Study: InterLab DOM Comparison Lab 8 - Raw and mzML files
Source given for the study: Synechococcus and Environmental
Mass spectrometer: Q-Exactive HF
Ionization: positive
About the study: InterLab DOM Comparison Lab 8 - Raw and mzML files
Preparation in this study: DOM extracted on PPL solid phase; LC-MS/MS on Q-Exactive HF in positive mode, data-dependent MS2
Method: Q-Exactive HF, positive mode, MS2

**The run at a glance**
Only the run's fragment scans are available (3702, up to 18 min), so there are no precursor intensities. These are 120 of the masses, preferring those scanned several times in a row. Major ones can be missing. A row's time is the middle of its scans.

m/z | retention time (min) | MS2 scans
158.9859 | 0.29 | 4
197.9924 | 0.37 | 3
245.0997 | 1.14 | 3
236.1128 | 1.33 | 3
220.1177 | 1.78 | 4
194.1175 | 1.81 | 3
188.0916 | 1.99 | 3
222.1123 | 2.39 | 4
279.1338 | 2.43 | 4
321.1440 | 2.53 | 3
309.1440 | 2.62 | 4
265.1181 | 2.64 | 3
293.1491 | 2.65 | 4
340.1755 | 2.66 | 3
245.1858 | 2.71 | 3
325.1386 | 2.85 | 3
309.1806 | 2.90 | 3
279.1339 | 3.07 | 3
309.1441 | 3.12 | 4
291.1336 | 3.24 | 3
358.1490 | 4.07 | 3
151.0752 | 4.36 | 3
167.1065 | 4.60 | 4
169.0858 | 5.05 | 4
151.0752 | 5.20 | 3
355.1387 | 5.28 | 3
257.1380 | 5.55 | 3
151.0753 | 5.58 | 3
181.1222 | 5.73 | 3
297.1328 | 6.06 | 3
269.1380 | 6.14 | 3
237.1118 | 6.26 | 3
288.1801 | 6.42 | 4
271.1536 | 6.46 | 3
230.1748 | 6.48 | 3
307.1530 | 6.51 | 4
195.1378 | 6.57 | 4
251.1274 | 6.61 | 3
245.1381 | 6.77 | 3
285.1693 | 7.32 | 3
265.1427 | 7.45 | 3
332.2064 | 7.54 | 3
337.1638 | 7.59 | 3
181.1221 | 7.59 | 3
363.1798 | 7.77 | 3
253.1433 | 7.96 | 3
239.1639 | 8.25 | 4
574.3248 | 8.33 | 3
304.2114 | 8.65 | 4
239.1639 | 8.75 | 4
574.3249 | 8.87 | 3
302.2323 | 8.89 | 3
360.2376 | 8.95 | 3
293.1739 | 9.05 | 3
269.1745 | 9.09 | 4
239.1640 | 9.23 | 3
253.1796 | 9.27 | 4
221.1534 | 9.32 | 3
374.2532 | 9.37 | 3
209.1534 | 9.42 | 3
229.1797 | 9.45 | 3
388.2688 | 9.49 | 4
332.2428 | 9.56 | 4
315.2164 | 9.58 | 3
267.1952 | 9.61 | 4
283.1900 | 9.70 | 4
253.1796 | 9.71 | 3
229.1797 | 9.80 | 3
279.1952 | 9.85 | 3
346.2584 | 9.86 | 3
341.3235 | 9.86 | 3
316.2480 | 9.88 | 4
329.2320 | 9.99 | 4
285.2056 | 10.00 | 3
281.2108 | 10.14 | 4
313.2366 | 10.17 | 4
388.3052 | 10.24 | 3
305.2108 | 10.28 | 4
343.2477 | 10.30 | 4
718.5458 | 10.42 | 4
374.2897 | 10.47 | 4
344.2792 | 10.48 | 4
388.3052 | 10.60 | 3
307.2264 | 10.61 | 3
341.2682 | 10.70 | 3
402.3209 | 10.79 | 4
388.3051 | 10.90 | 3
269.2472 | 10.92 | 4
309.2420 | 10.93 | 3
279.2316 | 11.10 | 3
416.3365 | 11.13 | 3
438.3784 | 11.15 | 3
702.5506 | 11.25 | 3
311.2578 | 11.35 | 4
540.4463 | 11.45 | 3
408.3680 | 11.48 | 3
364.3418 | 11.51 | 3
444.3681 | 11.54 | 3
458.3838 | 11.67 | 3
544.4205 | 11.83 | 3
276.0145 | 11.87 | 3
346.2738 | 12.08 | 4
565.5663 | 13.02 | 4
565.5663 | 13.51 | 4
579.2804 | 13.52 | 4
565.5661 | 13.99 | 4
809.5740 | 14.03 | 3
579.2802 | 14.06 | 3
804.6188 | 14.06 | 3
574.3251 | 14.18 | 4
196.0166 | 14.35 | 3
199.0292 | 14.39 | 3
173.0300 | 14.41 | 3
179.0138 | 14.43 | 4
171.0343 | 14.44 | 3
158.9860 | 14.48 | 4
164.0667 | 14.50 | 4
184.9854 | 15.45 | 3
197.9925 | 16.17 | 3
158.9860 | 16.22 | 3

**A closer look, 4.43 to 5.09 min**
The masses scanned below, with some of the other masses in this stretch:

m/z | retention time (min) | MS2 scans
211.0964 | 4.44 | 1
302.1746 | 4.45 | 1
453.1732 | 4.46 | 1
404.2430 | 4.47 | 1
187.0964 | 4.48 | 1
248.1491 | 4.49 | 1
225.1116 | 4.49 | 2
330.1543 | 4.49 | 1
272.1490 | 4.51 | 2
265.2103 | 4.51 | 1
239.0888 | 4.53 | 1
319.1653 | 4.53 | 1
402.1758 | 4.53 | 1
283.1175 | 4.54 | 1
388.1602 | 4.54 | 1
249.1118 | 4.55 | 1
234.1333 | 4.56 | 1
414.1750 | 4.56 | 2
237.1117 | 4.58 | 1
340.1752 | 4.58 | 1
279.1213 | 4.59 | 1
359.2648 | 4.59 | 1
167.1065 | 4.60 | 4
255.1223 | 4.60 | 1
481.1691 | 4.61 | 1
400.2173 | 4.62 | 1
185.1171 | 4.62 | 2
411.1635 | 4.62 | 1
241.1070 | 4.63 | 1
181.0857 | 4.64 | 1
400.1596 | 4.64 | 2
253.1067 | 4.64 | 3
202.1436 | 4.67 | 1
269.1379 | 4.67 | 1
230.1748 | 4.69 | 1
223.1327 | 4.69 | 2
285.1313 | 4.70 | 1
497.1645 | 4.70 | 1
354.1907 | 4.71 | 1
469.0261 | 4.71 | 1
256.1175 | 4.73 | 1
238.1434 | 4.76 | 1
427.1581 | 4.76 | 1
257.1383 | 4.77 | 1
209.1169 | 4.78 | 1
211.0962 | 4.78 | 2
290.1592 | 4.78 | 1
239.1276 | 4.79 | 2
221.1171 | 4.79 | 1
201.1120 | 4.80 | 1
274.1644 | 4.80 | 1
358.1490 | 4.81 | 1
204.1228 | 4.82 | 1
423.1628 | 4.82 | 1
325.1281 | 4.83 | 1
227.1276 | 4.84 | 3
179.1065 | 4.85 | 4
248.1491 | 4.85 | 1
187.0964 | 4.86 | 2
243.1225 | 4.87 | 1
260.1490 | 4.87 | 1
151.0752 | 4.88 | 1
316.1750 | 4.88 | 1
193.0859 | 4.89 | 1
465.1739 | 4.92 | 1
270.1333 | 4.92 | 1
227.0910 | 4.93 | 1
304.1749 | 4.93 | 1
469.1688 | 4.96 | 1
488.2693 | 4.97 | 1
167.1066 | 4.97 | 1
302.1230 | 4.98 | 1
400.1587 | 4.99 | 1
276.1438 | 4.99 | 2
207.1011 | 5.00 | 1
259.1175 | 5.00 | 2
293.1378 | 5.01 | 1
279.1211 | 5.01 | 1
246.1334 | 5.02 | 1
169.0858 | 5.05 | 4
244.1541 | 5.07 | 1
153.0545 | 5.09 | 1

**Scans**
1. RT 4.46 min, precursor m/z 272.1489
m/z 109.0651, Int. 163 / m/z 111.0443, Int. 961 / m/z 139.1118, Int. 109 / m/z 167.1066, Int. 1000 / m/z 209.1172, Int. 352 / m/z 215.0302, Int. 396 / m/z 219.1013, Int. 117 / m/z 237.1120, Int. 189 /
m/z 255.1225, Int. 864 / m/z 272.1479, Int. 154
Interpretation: Ion formula C13H22NO5+; adduct and structure open. Confidence 1.00.
Peak assignments:
  272.1479 = C13H22NO5+ precursor
  255.1225 = C13H19O5+ (NH3 lost)
  237.1120 = C13H17O4+ (H2O + NH3 lost)
  219.1013 = C13H15O3+ (2 H2O + NH3 lost)
  209.1172 = C12H17O3+ (CH5NO2 lost)
  167.1066 = C10H15O2+
  139.1118 = C9H15O+
  111.0443 = C6H7O2+
  109.0651 = C7H9O+

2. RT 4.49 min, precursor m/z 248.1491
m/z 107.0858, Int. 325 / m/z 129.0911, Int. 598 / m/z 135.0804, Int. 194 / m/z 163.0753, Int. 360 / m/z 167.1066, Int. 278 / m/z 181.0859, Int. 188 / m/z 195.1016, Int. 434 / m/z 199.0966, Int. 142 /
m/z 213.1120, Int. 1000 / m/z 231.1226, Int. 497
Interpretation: C11H22NO5+; most likely C11H18O5 as [M+NH4]+. No structure assigned. Confidence 0.99.
Peak assignments:
  231.1226 = C11H19O5+ (NH3 lost)
  213.1120 = C11H17O4+ (H2O + NH3 lost)
  199.0966 = C10H15O4+
  195.1016 = C11H15O3+ (2 H2O + NH3 lost)
  181.0859 = C10H13O3+
  167.1066 = C10H15O2+
  163.0753 = C10H11O2+
  135.0804 = C9H11O+
  129.0911 = C7H13O2+
  107.0858 = C8H11+

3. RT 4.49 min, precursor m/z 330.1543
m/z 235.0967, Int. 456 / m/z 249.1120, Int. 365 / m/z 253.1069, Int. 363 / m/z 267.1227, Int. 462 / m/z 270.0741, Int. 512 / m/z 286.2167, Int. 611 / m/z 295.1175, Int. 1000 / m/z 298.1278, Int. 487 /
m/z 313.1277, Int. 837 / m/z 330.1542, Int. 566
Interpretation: Ion formula C15H24NO7+; adduct and structure open. Confidence 0.95.
Peak assignments:
  330.1542 = C15H24NO7+ precursor
  295.1175 = C15H19O6+ (H2O + NH3 lost)
  270.0741 = C12H14O7+•
  267.1227 = C14H19O5+ (CH5NO2 lost)
  253.1069 = C13H17O5+ (C2H7NO2 lost)
  249.1120 = C14H17O4+
  235.0967 = C13H15O4+

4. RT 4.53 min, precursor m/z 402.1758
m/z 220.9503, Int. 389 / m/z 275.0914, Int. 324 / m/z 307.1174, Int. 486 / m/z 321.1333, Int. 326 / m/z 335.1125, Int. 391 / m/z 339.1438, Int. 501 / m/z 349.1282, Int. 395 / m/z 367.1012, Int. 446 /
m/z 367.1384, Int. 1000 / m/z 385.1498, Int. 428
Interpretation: C18H28NO9+; most likely C18H24O9 as [M+NH4]+. No structure assigned. Confidence 0.92.
Peak assignments:
  385.1498 = C18H25O9+ (NH3 lost)
  367.1384 = C18H23O8+ (H2O + NH3 lost)
  349.1282 = C18H21O7+ (2 H2O + NH3 lost)
  339.1438 = C17H23O7+ (CH5NO2 lost)
  335.1125 = C17H19O7+
  321.1333 = C17H21O6+
  307.1174 = C16H19O6+
  275.0914 = C15H15O5+

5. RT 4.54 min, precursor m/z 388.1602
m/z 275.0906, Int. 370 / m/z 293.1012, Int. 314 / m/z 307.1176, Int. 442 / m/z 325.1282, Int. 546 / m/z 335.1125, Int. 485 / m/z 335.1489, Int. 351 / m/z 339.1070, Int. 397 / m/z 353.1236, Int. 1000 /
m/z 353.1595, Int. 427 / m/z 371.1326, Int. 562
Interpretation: C17H26NO9+; most likely C17H22O9 as [M+NH4]+. No structure assigned. Confidence 0.98.
Peak assignments:
  353.1236 = C17H21O8+ (H2O + NH3 lost)
  335.1125 = C17H19O7+ (2 H2O + NH3 lost)
  325.1282 = C16H21O7+ (CH5NO2 lost)
  307.1176 = C16H19O6+

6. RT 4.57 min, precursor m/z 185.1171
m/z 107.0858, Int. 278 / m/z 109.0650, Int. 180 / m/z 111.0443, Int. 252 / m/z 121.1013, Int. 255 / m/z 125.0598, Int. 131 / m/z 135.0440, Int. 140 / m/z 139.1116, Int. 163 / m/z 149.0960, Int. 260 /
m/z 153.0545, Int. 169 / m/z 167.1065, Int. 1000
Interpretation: C10H17O3+; most likely C10H16O3 as [M+H]+. No structure assigned. Confidence 0.81.
Peak assignments:
  167.1065 = C10H15O2+ (H2O lost)
  149.0960 = C10H13O+ (2 H2O lost)
  139.1116 = C9H15O+ (CH2O2 lost)
  125.0598 = C7H9O2+ (C3H8O lost)
  121.1013 = C9H13+ (CH2O2 + H2O lost)
  111.0443 = C6H7O2+ (C4H10O lost)
  109.0650 = C7H9O+ (C3H8O2 lost)
  107.0858 = C8H11+ (C2H6O3 lost)

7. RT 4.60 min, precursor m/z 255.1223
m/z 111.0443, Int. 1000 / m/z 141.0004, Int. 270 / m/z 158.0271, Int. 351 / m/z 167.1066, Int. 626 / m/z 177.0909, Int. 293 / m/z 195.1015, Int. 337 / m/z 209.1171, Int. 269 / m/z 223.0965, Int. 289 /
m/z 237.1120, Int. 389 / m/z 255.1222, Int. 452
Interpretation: Ion formula C13H19O5+; adduct and structure open. Confidence 0.99.
Peak assignments:
  255.1222 = C13H19O5+ precursor
  237.1120 = C13H17O4+ (H2O lost)
  223.0965 = C12H15O4+ (CH4O lost)
  209.1171 = C12H17O3+ (CH2O2 lost)
  195.1015 = C11H15O3+ (C2H4O2 lost)
  177.0909 = C11H13O2+ (C2H6O3 lost)
  167.1066 = C10H15O2+ (C3H4O3 lost)
  111.0443 = C6H7O2+

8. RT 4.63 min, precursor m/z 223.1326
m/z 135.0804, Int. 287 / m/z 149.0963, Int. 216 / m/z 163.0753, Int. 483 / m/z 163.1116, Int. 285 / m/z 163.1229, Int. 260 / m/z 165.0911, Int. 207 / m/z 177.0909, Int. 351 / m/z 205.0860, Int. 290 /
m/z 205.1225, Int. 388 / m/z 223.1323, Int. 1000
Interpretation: Ion formula C13H19O3+; adduct and structure open. Confidence 1.00.
Peak assignments:
  223.1323 = C13H19O3+ precursor
  205.1225 = C13H17O2+ (H2O lost)
  177.0909 = C11H13O2+ (C2H6O lost)
  165.0911 = C10H13O2+ (C3H6O lost)
  163.1116 = C11H15O+ (C2H4O2 lost)
  163.0753 = C10H11O2+ (C3H8O lost)
  149.0963 = C10H13O+ (C3H6O2 lost)
  135.0804 = C9H11O+ (C4H8O2 lost)

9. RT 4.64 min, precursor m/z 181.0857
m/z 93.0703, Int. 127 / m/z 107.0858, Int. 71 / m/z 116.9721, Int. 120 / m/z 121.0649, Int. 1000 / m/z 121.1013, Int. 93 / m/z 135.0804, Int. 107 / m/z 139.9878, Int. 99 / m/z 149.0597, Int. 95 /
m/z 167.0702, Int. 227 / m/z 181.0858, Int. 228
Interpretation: Ion formula C10H13O3+; adduct and structure open. Confidence 1.00.
Peak assignments:
  181.0858 = C10H13O3+ precursor
  167.0702 = C9H11O3+ (CH2 lost)
  149.0597 = C9H9O2+ (CH4O lost)
  135.0804 = C9H11O+ (CH2O2 lost)
  121.0649 = C8H9O+ (C2H4O2 lost)
  107.0858 = C8H11+ (C2H2O3 lost)
  93.0703 = C7H9+ (C3H4O3 lost)

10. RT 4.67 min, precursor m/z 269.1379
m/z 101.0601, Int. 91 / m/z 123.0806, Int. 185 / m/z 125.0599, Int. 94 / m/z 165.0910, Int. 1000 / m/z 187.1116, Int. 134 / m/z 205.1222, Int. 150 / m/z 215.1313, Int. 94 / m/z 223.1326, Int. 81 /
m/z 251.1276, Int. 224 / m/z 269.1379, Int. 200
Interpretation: Ion formula C14H21O5+; adduct and structure open. Confidence 1.00.
Peak assignments:
  269.1379 = C14H21O5+ precursor
  251.1276 = C14H19O4+ (H2O lost)
  223.1326 = C13H19O3+ (CH2O2 lost)
  205.1222 = C13H17O2+ (CH2O2 + H2O lost)
  187.1116 = C13H15O+
  165.0910 = C10H13O2+
  125.0599 = C7H9O2+
  123.0806 = C8H11O+
  101.0601 = C5H9O2+

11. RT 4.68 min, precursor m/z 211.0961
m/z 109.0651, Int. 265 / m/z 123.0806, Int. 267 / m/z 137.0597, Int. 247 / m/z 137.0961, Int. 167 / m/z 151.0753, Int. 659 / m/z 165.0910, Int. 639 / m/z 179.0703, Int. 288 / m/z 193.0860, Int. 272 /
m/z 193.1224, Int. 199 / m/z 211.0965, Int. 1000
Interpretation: Ion formula C11H15O4+; adduct and structure open. Confidence 1.00.
Peak assignments:
  211.0965 = C11H15O4+ precursor
  193.0860 = C11H13O3+ (H2O lost)
  179.0703 = C10H11O3+ (CH4O lost)
  165.0910 = C10H13O2+ (CH2O2 lost)
  151.0753 = C9H11O2+ (C2H4O2 lost)
  137.0961 = C9H13O+ (C2H2O3 lost)
  137.0597 = C8H9O2+ (C3H6O2 lost)
  123.0806 = C8H11O+ (C3H4O3 lost)
  109.0651 = C7H9O+

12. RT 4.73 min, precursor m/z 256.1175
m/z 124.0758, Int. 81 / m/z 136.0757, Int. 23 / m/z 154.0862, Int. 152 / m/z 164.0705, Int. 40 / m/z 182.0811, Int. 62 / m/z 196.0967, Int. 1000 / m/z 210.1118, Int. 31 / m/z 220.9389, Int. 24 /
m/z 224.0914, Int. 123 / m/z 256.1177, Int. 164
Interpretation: C12H18NO5+; most likely C12H17NO5 as [M+H]+. No structure assigned. Confidence 0.84.
Peak assignments:
  256.1177 = C12H18NO5+ precursor
  224.0914 = C11H14NO4+ (CH4O lost)
  196.0967 = C10H14NO3+ (C2H4O2 lost)
  182.0811 = C9H12NO3+ (C3H6O2 lost)
  164.0705 = C9H10NO2+ (C3H8O3 lost)
  154.0862 = C8H12NO2+
  124.0758 = C7H10NO+

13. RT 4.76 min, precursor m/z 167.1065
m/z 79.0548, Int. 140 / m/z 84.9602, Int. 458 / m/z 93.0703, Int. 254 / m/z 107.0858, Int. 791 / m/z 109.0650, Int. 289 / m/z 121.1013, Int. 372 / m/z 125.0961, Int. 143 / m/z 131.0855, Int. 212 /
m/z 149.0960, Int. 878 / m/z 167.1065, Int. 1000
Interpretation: Comes out with scan 6, and together they fit one molecule, C10H16O3, as [M+H]+ there and [M+H-H2O]+ here. That would make the ion C10H15O2+.
Peak assignments:
  167.1065 = C10H15O2+ precursor
  149.0960 = C10H13O+ (H2O lost)
  131.0855 = C10H11+ (2 H2O lost)
  125.0961 = C8H13O+ (C2H2O lost)
  121.1013 = C9H13+ (CH2O2 lost)
  109.0650 = C7H9O+ (C3H6O lost)
  107.0858 = C8H11+ (C2H4O2 lost)
  93.0703 = C7H9+ (C3H6O2 lost)
  79.0548 = C6H7+ (C4H8O2 lost)

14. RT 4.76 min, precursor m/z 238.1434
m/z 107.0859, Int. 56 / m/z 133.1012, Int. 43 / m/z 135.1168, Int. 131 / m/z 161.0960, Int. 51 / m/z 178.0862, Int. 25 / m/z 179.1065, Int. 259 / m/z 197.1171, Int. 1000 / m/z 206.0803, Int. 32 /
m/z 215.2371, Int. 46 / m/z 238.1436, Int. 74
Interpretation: Ion formula C13H20NO3+; adduct and structure open. Confidence 0.91.
Peak assignments:
  238.1436 = C13H20NO3+ precursor
  197.1171 = C11H17O3+ (C2H3N lost)
  179.1065 = C11H15O2+ (C2H5NO lost)
  161.0960 = C11H13O+ (C2H7NO2 lost)
  135.1168 = C10H15+
  133.1012 = C10H13+
  107.0859 = C8H11+

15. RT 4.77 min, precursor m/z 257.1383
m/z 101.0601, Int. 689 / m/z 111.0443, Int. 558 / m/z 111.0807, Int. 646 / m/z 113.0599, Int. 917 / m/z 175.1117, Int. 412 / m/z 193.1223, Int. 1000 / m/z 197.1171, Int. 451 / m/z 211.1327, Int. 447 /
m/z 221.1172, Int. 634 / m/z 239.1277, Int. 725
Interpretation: Ion formula C13H21O5+; adduct and structure open. Confidence 0.99.
Peak assignments:
  239.1277 = C13H19O4+ (H2O lost)
  221.1172 = C13H17O3+ (2 H2O lost)
  211.1327 = C12H19O3+ (CH2O2 lost)
  197.1171 = C11H17O3+ (C2H4O2 lost)
  193.1223 = C12H17O2+ (CH2O2 + H2O lost)
  175.1117 = C12H15O+
  113.0599 = C6H9O2+
  111.0807 = C7H11O+
  111.0443 = C6H7O2+
  101.0601 = C5H9O2+

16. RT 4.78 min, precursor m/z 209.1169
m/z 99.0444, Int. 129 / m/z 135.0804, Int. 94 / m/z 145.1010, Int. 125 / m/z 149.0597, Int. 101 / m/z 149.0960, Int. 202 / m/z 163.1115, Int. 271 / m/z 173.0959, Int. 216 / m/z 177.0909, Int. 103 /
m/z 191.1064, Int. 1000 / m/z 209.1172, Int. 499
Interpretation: Ion formula C12H17O3+; adduct and structure open. Confidence 1.00.
Peak assignments:
  209.1172 = C12H17O3+ precursor
  191.1064 = C12H15O2+ (H2O lost)
  177.0909 = C11H13O2+ (CH4O lost)
  173.0959 = C12H13O+ (2 H2O lost)
  163.1115 = C11H15O+ (CH2O2 lost)
  149.0960 = C10H13O+ (C2H4O2 lost)
  149.0597 = C9H9O2+ (C3H8O lost)
  145.1010 = C11H13+ (CH2O2 + H2O lost)
  135.0804 = C9H11O+ (C3H6O2 lost)
  99.0444 = C5H7O2+

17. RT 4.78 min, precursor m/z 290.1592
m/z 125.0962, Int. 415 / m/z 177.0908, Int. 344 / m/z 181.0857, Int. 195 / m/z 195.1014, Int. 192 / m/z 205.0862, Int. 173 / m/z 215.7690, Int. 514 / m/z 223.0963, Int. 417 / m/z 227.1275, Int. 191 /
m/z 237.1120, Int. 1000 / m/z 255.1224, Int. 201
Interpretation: C13H24NO6+; most likely C13H20O6 as [M+NH4]+. No structure assigned. Confidence 0.92.
Peak assignments:
  255.1224 = C13H19O5+ (H2O + NH3 lost)
  237.1120 = C13H17O4+ (2 H2O + NH3 lost)
  227.1275 = C12H19O4+ (CH5NO2 lost)
  223.0963 = C12H15O4+
  205.0862 = C12H13O3+
  195.1014 = C11H15O3+
  181.0857 = C10H13O3+
  177.0908 = C11H13O2+
  125.0962 = C8H13O+

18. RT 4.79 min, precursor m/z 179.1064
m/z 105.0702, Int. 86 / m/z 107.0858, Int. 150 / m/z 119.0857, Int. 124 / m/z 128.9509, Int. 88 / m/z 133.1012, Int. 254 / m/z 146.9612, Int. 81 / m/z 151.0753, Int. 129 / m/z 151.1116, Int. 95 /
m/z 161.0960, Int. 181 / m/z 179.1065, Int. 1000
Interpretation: Ion formula C11H15O2+; adduct and structure open. Confidence 1.00.
Peak assignments:
  179.1065 = C11H15O2+ precursor
  161.0960 = C11H13O+ (H2O lost)
  151.1116 = C10H15O+ (CO lost)
  151.0753 = C9H11O2+ (C2H4 lost)
  133.1012 = C10H13+ (CH2O2 lost)
  119.0857 = C9H11+ (C2H4O2 lost)
  107.0858 = C8H11+ (C3H4O2 lost)
  105.0702 = C8H9+ (C3H6O2 lost)

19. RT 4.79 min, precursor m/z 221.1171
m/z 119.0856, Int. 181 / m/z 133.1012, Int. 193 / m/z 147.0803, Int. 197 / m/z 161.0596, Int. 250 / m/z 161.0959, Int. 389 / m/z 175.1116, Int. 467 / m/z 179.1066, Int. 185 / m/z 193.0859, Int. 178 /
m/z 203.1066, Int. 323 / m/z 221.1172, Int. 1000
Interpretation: Ion formula C13H17O3+; adduct and structure open. Confidence 1.00.
Peak assignments:
  221.1172 = C13H17O3+ precursor
  203.1066 = C13H15O2+ (H2O lost)
  193.0859 = C11H13O3+ (C2H4 lost)
  179.1066 = C11H15O2+ (C2H2O lost)
  175.1116 = C12H15O+ (CH2O2 lost)
  161.0959 = C11H13O+ (C2H4O2 lost)
  161.0596 = C10H9O2+ (C3H8O lost)
  147.0803 = C10H11O+ (C3H6O2 lost)
  133.1012 = C10H13+ (C3H4O3 lost)
  119.0856 = C9H11+

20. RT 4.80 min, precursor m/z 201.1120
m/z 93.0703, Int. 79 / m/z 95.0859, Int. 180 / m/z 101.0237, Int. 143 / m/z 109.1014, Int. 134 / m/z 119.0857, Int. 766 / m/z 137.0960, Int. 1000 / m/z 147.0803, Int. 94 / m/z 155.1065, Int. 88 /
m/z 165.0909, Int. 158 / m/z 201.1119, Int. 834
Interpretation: Ion formula C10H17O4+; adduct and structure open. Confidence 1.00.
Peak assignments:
  201.1119 = C10H17O4+ precursor
  165.0909 = C10H13O2+ (2 H2O lost)
  155.1065 = C9H15O2+ (CH2O2 lost)
  147.0803 = C10H11O+ (3 H2O lost)
  137.0960 = C9H13O+ (CH2O2 + H2O lost)
  119.0857 = C9H11+
  109.1014 = C8H13+ (C2H4O4 lost)
  101.0237 = C4H5O3+
  95.0859 = C7H11+
  93.0703 = C7H9+

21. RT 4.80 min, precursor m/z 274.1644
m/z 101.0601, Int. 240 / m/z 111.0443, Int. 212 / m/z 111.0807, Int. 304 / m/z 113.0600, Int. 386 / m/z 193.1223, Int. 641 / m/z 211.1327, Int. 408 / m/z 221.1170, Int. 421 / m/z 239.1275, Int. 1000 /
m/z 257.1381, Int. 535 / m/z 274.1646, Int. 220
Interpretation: Ion formula C13H24NO5+; adduct and structure open. Confidence 1.00.
Peak assignments:
  274.1646 = C13H24NO5+ precursor
  257.1381 = C13H21O5+ (NH3 lost)
  239.1275 = C13H19O4+ (H2O + NH3 lost)
  221.1170 = C13H17O3+ (2 H2O + NH3 lost)
  211.1327 = C12H19O3+ (CH5NO2 lost)
  193.1223 = C12H17O2+
  113.0600 = C6H9O2+
  111.0807 = C7H11O+
  111.0443 = C6H7O2+
  101.0601 = C5H9O2+

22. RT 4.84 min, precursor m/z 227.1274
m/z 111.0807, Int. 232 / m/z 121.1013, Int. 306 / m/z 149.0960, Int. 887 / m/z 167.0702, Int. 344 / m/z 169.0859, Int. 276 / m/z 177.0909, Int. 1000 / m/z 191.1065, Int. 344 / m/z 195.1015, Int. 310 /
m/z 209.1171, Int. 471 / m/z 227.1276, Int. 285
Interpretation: Ion formula C12H19O4+; adduct and structure open. Confidence 1.00.
Peak assignments:
  227.1276 = C12H19O4+ precursor
  209.1171 = C12H17O3+ (H2O lost)
  195.1015 = C11H15O3+ (CH4O lost)
  191.1065 = C12H15O2+ (2 H2O lost)
  177.0909 = C11H13O2+
  169.0859 = C9H13O3+ (C3H6O lost)
  167.0702 = C9H11O3+ (C3H8O lost)
  149.0960 = C10H13O+ (C2H6O3 lost)
  121.1013 = C9H13+
  111.0807 = C7H11O+

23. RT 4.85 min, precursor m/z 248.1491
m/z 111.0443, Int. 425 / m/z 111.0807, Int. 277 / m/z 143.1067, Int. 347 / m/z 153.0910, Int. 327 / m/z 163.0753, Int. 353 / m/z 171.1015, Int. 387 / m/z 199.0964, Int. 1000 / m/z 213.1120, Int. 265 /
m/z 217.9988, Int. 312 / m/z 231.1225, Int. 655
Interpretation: C11H22NO5+; most likely C11H18O5 as [M+NH4]+. No structure assigned. Confidence 0.99.
Peak assignments:
  231.1225 = C11H19O5+ (NH3 lost)
  213.1120 = C11H17O4+ (H2O + NH3 lost)
  199.0964 = C10H15O4+
  171.1015 = C9H15O3+ (C2H7NO2 lost)
  163.0753 = C10H11O2+
  153.0910 = C9H13O2+
  143.1067 = C8H15O2+
  111.0807 = C7H11O+
  111.0443 = C6H7O2+

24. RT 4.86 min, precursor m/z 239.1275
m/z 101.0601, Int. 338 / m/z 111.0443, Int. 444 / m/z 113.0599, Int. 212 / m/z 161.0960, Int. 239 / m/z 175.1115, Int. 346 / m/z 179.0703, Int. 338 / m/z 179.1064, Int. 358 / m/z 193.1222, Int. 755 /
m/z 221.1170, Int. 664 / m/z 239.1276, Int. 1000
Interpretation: Ion formula C13H19O4+; adduct and structure open. Confidence 1.00.
Peak assignments:
  239.1276 = C13H19O4+ precursor
  221.1170 = C13H17O3+ (H2O lost)
  193.1222 = C12H17O2+ (CH2O2 lost)
  179.1064 = C11H15O2+ (C2H4O2 lost)
  179.0703 = C10H11O3+ (C3H8O lost)
  175.1115 = C12H15O+ (CH2O2 + H2O lost)
  161.0960 = C11H13O+ (C2H6O3 lost)
  113.0599 = C6H9O2+
  111.0443 = C6H7O2+
  101.0601 = C5H9O2+

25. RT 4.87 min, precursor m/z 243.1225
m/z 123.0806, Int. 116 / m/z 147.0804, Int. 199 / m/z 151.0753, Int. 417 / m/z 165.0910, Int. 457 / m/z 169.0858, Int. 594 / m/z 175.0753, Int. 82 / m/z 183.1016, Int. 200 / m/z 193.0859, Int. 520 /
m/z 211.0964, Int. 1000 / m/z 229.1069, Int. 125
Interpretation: C12H19O5+; most likely C12H18O5 as [M+H]+. No structure assigned. Confidence 0.98.
Peak assignments:
  229.1069 = C11H17O5+ (CH2 lost)
  211.0964 = C11H15O4+ (CH4O lost)
  193.0859 = C11H13O3+
  183.1016 = C10H15O3+ (C2H4O2 lost)
  175.0753 = C11H11O2+
  169.0858 = C9H13O3+ (C3H6O2 lost)
  165.0910 = C10H13O2+ (C2H6O3 lost)
  151.0753 = C9H11O2+ (C3H8O3 lost)
  147.0804 = C10H11O+
  123.0806 = C8H11O+

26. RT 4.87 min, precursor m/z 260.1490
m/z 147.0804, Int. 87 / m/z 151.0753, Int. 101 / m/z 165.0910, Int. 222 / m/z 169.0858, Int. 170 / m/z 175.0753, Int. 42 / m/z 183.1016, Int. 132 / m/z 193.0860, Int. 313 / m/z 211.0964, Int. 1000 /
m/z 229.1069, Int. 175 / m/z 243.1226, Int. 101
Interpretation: Appears at about the same time as scan 25, and together they fit one molecule, C12H18O5, as [M+H]+ there and [M+NH4]+ here. That would make the ion C12H22NO5+.
Peak assignments:
  243.1226 = C12H19O5+ (NH3 lost)
  229.1069 = C11H17O5+ (CH5N lost)
  211.0964 = C11H15O4+
  193.0860 = C11H13O3+
  183.1016 = C10H15O3+ (C2H7NO2 lost)
  175.0753 = C11H11O2+
  169.0858 = C9H13O3+ (C3H9NO2 lost)
  165.0910 = C10H13O2+
  151.0753 = C9H11O2+
  147.0804 = C10H11O+

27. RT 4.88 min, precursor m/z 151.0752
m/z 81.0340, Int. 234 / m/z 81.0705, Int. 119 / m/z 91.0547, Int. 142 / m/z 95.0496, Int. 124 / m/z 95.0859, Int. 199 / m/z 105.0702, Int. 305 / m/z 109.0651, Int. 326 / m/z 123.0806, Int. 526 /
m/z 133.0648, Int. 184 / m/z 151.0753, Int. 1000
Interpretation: Ion formula C9H11O2+; adduct and structure open. Confidence 1.00.
Peak assignments:
  151.0753 = C9H11O2+ precursor
  133.0648 = C9H9O+ (H2O lost)
  123.0806 = C8H11O+ (CO lost)
  109.0651 = C7H9O+ (C2H2O lost)
  105.0702 = C8H9+ (CH2O2 lost)
  95.0859 = C7H11+ (C2O2 lost)
  95.0496 = C6H7O+ (C3H4O lost)
  91.0547 = C7H7+ (C2H4O2 lost)
  81.0705 = C6H9+ (C3H2O2 lost)
  81.0340 = C5H5O+ (C4H6O lost)

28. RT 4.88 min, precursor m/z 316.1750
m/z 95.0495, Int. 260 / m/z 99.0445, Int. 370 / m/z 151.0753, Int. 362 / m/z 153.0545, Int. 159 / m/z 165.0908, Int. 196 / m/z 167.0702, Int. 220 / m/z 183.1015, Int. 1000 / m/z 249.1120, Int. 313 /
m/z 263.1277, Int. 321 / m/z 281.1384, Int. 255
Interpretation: Ion formula C15H26NO6+; adduct and structure open. Confidence 1.00.
Peak assignments:
  281.1384 = C15H21O5+ (H2O + NH3 lost)
  263.1277 = C15H19O4+ (2 H2O + NH3 lost)
  249.1120 = C14H17O4+
  183.1015 = C10H15O3+
  167.0702 = C9H11O3+
  165.0908 = C10H13O2+
  153.0545 = C8H9O3+
  151.0753 = C9H11O2+
  99.0445 = C5H7O2+
  95.0495 = C6H7O+

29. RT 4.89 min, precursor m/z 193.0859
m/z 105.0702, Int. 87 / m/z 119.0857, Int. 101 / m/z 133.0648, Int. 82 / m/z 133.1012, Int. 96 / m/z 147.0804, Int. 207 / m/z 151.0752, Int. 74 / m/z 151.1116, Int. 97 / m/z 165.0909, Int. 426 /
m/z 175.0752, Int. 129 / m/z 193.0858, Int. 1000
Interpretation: Ion formula C11H13O3+; adduct and structure open. Confidence 1.00.
Peak assignments:
  193.0858 = C11H13O3+ precursor
  175.0752 = C11H11O2+ (H2O lost)
  165.0909 = C10H13O2+ (CO lost)
  151.0752 = C9H11O2+ (C2H2O lost)
  147.0804 = C10H11O+ (CH2O2 lost)
  133.0648 = C9H9O+ (C2H4O2 lost)
  119.0857 = C9H11+ (C2H2O3 lost)
  105.0702 = C8H9+ (C3H4O3 lost)

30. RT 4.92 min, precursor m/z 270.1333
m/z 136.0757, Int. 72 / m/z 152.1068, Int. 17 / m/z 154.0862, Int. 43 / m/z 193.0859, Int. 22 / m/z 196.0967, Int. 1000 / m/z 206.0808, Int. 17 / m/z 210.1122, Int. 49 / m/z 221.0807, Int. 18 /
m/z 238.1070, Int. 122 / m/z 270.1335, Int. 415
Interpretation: Ion formula C13H20NO5+; adduct and structure open. Confidence 1.00.
Peak assignments:
  270.1335 = C13H20NO5+ precursor
  238.1070 = C12H16NO4+ (CH4O lost)
  210.1122 = C11H16NO3+ (C2H4O2 lost)
  196.0967 = C10H14NO3+ (C3H6O2 lost)
  154.0862 = C8H12NO2+
  136.0757 = C8H10NO+

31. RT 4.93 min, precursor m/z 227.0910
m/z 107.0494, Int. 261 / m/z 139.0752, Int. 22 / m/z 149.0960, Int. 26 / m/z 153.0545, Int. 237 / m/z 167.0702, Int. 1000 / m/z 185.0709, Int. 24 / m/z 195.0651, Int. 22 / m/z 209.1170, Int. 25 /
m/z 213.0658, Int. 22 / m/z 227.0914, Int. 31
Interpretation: Ion formula C11H15O5+; adduct and structure open. Confidence 1.00.
Peak assignments:
  227.0914 = C11H15O5+ precursor
  167.0702 = C9H11O3+ (C2H4O2 lost)
  153.0545 = C8H9O3+ (C3H6O2 lost)
  107.0494 = C7H7O+

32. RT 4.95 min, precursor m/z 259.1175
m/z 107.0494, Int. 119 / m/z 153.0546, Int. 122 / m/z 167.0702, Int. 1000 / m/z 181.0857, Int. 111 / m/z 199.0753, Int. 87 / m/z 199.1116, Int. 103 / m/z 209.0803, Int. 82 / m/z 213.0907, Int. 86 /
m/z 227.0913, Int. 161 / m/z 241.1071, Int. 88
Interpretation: C12H19O6+; most likely C12H18O6 as [M+H]+. No structure assigned. Confidence 0.93.
Peak assignments:
  241.1071 = C12H17O5+ (H2O lost)
  227.0913 = C11H15O5+ (CH4O lost)
  209.0803 = C11H13O4+
  181.0857 = C10H13O3+ (C2H6O3 lost)
  167.0702 = C9H11O3+ (C3H8O3 lost)
  153.0546 = C8H9O3+
  107.0494 = C7H7O+

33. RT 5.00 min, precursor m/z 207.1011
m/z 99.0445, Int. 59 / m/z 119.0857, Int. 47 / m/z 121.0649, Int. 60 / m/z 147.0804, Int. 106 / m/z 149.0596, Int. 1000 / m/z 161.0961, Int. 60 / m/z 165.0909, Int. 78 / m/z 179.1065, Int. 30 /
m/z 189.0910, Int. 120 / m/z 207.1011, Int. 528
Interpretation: Ion formula C12H15O3+; adduct and structure open. Confidence 0.99.
Peak assignments:
  207.1011 = C12H15O3+ precursor
  189.0910 = C12H13O2+ (H2O lost)
  165.0909 = C10H13O2+ (C2H2O lost)
  161.0961 = C11H13O+ (CH2O2 lost)
  149.0596 = C9H9O2+ (C3H6O lost)
  147.0804 = C10H11O+ (C2H4O2 lost)
  121.0649 = C8H9O+ (C4H6O2 lost)
  119.0857 = C9H11+ (C3H4O3 lost)
  99.0445 = C5H7O2+

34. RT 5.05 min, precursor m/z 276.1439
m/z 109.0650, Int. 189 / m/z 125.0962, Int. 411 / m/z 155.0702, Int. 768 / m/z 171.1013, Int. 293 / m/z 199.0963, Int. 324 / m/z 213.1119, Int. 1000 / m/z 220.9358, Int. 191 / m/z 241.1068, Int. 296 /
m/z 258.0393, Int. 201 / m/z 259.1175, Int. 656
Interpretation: Comes out with scan 32, and the two masses fit one molecule, C12H18O6, as [M+H]+ there and [M+NH4]+ here. So this ion is probably C12H22NO6+.
Peak assignments:
  259.1175 = C12H19O6+ (NH3 lost)
  241.1068 = C12H17O5+ (H2O + NH3 lost)
  213.1119 = C11H17O4+ (CH5NO2 lost)
  199.0963 = C10H15O4+ (C2H7NO2 lost)
  171.1013 = C9H15O3+
  155.0702 = C8H11O3+
  125.0962 = C8H13O+
  109.0650 = C7H9O+

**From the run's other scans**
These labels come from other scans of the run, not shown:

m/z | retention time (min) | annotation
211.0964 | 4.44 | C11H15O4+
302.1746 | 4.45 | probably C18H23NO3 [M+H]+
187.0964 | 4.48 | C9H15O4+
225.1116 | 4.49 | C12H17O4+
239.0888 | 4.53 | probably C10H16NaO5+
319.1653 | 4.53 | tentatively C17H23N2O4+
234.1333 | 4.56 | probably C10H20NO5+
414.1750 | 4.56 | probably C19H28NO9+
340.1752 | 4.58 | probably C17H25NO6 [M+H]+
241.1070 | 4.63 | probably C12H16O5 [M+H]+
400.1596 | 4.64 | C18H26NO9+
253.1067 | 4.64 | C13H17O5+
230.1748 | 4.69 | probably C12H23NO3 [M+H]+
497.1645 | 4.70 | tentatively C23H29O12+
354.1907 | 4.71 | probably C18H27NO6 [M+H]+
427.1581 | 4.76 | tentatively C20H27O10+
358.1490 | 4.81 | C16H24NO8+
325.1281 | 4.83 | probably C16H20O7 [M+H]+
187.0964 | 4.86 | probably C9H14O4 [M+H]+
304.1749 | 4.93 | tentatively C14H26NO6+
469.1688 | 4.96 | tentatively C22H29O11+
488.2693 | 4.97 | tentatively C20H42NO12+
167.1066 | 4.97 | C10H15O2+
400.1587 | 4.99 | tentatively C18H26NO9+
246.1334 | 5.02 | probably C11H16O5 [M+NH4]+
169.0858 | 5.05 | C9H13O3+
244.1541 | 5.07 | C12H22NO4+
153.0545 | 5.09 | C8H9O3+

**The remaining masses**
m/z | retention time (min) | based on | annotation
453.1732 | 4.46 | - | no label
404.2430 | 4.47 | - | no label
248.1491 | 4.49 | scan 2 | probably C11H18O5 [M+NH4]+
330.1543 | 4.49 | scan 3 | C15H24NO7+
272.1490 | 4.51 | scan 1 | C13H22NO5+
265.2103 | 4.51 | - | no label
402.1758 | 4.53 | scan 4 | probably C18H24O9 [M+NH4]+
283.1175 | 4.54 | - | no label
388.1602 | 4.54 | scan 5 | probably C17H22O9 [M+NH4]+
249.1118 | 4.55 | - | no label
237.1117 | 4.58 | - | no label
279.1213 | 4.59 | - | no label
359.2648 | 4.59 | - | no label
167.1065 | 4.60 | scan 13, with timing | probably [M+H-H2O]+ of the molecule that gives 185.1171 (C10H16O3)
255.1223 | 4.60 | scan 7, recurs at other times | C13H19O5+ (perhaps background, or a peak's tail)
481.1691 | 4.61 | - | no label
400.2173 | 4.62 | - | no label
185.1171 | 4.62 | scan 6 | probably C10H16O3 [M+H]+
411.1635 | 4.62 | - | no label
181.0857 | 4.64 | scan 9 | C10H13O3+
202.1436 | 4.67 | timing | probably [M+NH4]+ of the molecule that gives 185.1171 (C10H16O3)
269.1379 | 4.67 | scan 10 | C14H21O5+
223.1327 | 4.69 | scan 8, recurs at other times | C13H19O3+ (perhaps background, or a peak's tail)
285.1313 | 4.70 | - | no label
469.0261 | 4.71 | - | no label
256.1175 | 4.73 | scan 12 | probably C12H17NO5 [M+H]+
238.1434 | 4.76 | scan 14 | C13H20NO3+
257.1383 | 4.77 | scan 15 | C13H21O5+
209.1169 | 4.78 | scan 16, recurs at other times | C12H17O3+ (perhaps background, or a peak's tail)
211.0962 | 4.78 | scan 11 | C11H15O4+
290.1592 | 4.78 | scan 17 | probably C13H20O6 [M+NH4]+
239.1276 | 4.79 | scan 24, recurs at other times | C13H19O4+ (perhaps background, or a peak's tail)
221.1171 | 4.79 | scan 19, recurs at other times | C13H17O3+ (perhaps background, or a peak's tail)
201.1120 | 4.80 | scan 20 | C10H17O4+
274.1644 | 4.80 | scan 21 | C13H24NO5+
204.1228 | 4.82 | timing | probably [M+NH4]+ of the molecule that gives 187.0964 (C9H14O4)
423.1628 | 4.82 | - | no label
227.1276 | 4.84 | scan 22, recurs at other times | C12H19O4+ (perhaps background, or a peak's tail)
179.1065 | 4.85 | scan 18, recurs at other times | C11H15O2+ (perhaps background, or a peak's tail)
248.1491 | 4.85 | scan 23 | probably C11H18O5 [M+NH4]+
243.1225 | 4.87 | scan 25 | probably C12H18O5 [M+H]+
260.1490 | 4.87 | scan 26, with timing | probably [M+NH4]+ of the molecule that gives 243.1225 (C12H18O5)
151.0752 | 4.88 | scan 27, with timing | probably [M+H-2H2O]+ of the molecule that gives 187.0964 (C9H14O4)
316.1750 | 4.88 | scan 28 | C15H26NO6+
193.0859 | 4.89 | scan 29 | C11H13O3+
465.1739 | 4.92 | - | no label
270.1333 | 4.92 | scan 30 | C13H20NO5+
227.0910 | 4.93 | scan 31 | C11H15O5+
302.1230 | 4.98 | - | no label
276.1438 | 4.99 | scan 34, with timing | probably [M+NH4]+ of the molecule that gives 259.1175 (C12H18O6)
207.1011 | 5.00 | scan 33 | C12H15O3+
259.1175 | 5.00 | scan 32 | probably C12H18O6 [M+H]+
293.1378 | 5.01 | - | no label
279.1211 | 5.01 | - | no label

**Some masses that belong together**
- At 4.62 min, 3 masses probably come from one molecule, C10H16O3: 185.1171 [M+H]+, 202.1436 [M+NH4]+ and 167.1065 [M+H-H2O]+.
- At 4.86 min, 3 masses probably come from one molecule, C9H14O4: 187.0964 [M+H]+, 204.1228 [M+NH4]+ and 151.0752 [M+H-2H2O]+.
- At 4.87 min, 2 masses probably come from one molecule, C12H18O5: 243.1225 [M+H]+ and 260.1490 [M+NH4]+.
- At 5.00 min, 2 masses probably come from one molecule, C12H18O6: 259.1175 [M+H]+ and 276.1438 [M+NH4]+.